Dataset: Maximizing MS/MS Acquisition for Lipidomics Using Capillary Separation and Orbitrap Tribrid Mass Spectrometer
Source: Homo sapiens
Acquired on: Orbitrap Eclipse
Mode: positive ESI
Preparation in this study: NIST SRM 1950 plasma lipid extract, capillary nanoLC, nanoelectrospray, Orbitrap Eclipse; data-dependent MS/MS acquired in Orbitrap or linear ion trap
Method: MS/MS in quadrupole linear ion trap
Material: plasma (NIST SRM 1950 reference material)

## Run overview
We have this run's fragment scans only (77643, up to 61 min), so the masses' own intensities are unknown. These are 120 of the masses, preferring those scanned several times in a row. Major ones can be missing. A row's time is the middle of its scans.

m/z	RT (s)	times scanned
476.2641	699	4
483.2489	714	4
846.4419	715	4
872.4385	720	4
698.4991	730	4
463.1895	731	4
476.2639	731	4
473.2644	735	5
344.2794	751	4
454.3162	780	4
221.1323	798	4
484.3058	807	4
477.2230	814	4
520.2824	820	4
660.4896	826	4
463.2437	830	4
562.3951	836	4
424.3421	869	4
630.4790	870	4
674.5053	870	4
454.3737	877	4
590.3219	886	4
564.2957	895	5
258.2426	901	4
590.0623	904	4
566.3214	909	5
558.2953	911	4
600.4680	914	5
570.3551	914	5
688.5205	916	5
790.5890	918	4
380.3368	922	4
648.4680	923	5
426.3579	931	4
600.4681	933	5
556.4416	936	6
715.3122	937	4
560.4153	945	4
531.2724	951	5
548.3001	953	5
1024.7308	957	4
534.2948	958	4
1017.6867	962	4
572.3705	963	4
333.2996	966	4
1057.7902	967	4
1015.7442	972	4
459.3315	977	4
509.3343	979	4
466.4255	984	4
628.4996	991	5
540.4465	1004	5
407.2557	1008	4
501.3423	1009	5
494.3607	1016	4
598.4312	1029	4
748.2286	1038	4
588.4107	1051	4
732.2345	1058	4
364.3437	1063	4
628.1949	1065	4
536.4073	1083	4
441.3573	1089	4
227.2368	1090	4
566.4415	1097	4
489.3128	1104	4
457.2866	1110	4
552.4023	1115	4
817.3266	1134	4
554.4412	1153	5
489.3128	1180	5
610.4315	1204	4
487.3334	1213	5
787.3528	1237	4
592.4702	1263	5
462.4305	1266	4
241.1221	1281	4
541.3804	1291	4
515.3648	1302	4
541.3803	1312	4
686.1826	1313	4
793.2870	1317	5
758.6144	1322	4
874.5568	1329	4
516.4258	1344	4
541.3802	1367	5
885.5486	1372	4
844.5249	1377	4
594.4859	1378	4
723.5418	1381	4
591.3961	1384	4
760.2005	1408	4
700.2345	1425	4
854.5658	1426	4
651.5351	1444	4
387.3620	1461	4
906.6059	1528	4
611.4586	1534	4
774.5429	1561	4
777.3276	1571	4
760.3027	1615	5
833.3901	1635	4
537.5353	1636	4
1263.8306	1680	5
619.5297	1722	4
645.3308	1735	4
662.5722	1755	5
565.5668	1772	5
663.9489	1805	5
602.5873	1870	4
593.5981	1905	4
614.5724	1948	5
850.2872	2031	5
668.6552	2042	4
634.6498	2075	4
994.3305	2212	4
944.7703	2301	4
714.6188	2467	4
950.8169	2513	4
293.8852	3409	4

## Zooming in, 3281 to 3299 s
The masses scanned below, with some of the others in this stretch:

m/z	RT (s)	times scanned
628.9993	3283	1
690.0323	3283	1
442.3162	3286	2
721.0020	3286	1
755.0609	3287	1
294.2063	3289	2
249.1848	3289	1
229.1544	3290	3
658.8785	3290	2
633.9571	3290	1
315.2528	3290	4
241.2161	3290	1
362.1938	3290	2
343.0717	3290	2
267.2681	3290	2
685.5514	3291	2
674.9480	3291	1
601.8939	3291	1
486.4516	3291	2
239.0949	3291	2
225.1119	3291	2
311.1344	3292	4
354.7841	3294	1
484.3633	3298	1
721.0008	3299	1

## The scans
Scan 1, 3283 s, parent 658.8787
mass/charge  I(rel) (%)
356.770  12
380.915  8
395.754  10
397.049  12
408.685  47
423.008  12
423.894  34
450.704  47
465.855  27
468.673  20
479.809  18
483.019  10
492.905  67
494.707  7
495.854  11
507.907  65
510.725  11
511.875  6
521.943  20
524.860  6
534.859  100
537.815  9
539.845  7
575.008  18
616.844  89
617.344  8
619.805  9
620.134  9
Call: Reads as inorganic or metal-containing ion. Estimated probability 0.65.

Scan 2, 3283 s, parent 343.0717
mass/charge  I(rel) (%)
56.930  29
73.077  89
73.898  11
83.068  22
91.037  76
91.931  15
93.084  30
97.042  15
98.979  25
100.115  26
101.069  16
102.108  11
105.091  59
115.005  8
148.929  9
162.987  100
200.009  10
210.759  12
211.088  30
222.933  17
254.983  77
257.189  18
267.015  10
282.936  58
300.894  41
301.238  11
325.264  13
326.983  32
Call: No confident formula. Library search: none.

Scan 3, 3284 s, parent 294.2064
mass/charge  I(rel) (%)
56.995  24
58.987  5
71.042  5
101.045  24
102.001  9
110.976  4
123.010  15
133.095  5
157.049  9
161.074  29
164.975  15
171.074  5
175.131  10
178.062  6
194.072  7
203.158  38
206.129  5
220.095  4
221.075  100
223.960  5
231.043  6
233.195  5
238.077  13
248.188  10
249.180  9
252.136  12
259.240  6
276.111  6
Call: Ion formula probably C17H28NO3+. Much of the strong signal is not assigned to this ion.

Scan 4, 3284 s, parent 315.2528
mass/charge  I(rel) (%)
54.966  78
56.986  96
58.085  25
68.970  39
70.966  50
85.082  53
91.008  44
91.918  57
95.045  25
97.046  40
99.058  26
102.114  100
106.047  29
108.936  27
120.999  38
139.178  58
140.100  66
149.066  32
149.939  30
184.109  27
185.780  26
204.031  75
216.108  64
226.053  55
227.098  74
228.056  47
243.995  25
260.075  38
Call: Ion formula probably C18H35O4+. Much of the strong signal is not assigned to this ion.

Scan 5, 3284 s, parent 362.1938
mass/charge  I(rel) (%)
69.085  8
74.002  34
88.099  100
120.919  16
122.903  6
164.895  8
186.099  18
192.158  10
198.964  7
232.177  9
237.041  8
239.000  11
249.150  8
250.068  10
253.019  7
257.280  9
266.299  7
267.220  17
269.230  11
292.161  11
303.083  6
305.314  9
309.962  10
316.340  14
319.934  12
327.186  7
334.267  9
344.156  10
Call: Ion formula probably C18H29NNaO5+. This ion alone may not settle the call.

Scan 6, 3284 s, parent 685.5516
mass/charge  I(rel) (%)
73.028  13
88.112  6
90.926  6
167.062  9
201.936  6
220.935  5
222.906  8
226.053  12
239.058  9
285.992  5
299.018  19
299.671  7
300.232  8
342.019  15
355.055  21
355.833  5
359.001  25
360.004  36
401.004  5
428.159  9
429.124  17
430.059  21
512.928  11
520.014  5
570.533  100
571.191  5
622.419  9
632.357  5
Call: No confident formula. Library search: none.

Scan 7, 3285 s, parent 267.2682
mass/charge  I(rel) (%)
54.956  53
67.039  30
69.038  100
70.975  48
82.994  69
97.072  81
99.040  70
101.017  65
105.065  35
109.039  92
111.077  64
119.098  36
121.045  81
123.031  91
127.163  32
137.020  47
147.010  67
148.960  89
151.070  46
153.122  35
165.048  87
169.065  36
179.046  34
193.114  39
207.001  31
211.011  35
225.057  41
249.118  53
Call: No confident formula. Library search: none.

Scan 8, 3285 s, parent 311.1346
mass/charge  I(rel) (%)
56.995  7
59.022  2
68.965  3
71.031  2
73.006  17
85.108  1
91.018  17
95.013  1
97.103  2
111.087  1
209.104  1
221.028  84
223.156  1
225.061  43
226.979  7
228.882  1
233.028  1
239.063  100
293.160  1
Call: Reads as siloxane background ion. This scan alone may not settle the call. Estimated probability 0.93.

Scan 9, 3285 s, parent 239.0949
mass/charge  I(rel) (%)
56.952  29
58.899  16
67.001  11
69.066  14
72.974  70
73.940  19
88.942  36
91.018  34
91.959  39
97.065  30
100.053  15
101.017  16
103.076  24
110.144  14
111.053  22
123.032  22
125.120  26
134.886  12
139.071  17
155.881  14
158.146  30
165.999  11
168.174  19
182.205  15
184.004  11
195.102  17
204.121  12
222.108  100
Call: No confident formula. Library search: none.

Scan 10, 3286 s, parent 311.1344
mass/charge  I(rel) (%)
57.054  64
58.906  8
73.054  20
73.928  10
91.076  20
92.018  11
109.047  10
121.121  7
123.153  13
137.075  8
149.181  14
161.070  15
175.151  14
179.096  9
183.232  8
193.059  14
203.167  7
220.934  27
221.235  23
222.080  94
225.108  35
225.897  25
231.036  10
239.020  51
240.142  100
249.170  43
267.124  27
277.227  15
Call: Reads as siloxane background ion. This scan alone may not settle the call. Estimated probability 0.93.

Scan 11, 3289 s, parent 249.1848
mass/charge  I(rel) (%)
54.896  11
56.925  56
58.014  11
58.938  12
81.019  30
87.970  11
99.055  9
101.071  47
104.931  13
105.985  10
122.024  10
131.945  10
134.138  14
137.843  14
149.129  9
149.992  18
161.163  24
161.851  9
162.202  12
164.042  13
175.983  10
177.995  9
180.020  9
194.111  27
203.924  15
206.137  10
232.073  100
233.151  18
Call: No confident formula. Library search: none.

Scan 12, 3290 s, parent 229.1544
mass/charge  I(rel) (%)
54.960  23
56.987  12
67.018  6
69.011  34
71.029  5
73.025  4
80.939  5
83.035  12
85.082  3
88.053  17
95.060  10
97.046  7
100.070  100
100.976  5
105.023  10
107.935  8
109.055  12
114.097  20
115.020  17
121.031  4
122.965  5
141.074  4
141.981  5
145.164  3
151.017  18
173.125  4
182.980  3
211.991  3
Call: Ion formula probably C11H21N2O3+. This scan alone may not settle the call. Much of the strong signal is not assigned to this ion.

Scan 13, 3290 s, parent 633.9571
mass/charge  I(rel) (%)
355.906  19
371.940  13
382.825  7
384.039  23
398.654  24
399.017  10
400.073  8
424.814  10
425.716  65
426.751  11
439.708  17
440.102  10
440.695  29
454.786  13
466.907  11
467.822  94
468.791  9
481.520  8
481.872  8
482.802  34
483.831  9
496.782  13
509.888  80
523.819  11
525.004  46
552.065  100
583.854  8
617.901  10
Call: Reads as inorganic or metal-containing ion. Estimated probability 0.65.

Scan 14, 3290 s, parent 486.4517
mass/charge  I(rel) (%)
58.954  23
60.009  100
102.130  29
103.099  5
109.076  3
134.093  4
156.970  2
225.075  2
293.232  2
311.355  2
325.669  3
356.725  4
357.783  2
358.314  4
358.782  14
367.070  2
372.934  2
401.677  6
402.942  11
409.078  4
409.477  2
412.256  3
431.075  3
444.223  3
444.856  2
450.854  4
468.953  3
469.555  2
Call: Ion formula probably C29H60NO4+.

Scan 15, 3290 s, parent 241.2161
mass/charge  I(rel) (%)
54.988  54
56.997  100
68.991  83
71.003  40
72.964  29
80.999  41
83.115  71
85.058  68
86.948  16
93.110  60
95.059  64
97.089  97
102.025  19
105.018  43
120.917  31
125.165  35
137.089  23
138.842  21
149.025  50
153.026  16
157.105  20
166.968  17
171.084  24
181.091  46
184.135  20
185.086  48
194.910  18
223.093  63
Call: Ion formula probably C15H29O2+. Much of the strong signal is not assigned to this ion.

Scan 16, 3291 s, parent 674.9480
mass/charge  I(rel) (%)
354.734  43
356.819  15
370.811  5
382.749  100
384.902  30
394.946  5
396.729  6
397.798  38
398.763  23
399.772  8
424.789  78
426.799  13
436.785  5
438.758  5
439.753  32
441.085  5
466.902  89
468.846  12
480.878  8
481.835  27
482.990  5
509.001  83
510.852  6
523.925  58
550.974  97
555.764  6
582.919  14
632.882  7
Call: Reads as inorganic or metal-containing ion. Estimated probability 0.65.

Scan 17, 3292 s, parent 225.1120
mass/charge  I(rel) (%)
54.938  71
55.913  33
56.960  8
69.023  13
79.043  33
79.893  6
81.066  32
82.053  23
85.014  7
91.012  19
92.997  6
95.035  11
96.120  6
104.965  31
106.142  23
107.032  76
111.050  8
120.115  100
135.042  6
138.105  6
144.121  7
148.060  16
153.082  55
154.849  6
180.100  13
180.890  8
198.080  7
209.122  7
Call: Composition C12H17O4+; not identified further. This scan alone may not settle the call. Much of the strong signal is not assigned to this ion.

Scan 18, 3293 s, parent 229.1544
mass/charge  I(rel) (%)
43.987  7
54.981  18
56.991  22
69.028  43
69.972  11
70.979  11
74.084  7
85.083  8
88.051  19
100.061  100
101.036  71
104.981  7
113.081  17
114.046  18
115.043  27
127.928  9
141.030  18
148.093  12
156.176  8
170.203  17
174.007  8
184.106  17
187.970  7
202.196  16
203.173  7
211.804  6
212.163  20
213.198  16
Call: Ion formula probably C11H21N2O3+. This scan alone may not settle the call. Much of the strong signal is not assigned to this ion.

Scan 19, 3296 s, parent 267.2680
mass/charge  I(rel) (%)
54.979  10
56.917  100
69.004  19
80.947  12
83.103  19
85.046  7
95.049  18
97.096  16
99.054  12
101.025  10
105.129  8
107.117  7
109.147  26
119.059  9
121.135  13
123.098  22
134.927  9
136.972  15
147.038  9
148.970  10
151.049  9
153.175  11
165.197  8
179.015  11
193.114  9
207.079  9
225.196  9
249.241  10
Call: No confident formula. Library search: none.

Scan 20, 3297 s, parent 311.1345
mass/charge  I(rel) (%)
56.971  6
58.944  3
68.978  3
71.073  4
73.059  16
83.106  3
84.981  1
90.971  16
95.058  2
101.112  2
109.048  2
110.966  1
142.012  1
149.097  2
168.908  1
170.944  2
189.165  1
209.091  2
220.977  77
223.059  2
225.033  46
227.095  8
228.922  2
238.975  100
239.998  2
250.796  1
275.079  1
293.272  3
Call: Reads as siloxane background ion. This scan alone may not settle the call. Estimated probability 0.93.

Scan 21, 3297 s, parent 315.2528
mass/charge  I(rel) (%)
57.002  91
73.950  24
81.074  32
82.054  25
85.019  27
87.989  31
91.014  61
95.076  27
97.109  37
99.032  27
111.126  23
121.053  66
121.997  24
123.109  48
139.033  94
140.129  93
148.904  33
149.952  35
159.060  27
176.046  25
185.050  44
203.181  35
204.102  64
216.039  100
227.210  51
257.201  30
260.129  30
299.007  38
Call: No confident formula. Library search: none.

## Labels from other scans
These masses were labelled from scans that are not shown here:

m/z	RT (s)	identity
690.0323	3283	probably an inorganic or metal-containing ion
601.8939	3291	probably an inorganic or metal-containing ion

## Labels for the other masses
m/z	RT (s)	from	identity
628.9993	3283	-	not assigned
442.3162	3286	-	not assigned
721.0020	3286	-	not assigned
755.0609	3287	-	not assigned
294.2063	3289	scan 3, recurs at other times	tentatively C17H28NO3+ (the spectrum may be mixed) (perhaps background, or a peak's tail)
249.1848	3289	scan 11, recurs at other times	not assigned (perhaps background, or a peak's tail)
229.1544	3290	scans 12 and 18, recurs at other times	tentatively C11H21N2O3+ (the spectrum may be mixed) (perhaps background, or a peak's tail)
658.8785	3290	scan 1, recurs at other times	probably an inorganic or metal-containing ion (perhaps background, or a peak's tail)
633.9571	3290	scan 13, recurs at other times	probably an inorganic or metal-containing ion (perhaps background, or a peak's tail)
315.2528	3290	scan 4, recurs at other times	tentatively C18H35O4+ (the spectrum may be mixed) (perhaps background, or a peak's tail)
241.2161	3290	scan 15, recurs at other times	tentatively C15H29O2+ (the spectrum may be mixed) (perhaps background, or a peak's tail)
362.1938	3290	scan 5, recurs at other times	tentatively C18H29NNaO5+ (perhaps background, or a peak's tail)
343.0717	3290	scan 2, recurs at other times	not assigned (perhaps background, or a peak's tail)
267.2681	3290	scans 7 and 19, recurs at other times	not assigned (perhaps background, or a peak's tail)
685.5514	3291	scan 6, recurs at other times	not assigned (perhaps background, or a peak's tail)
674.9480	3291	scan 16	probably an inorganic or metal-containing ion
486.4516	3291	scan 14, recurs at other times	tentatively C29H60NO4+ (perhaps background, or a peak's tail)
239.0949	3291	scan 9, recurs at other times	not assigned (perhaps background, or a peak's tail)
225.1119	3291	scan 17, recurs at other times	probably C12H17O4+ (the spectrum may be mixed) (perhaps background, or a peak's tail)
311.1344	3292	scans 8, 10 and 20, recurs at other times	probably a siloxane background ion (perhaps background, or a peak's tail)
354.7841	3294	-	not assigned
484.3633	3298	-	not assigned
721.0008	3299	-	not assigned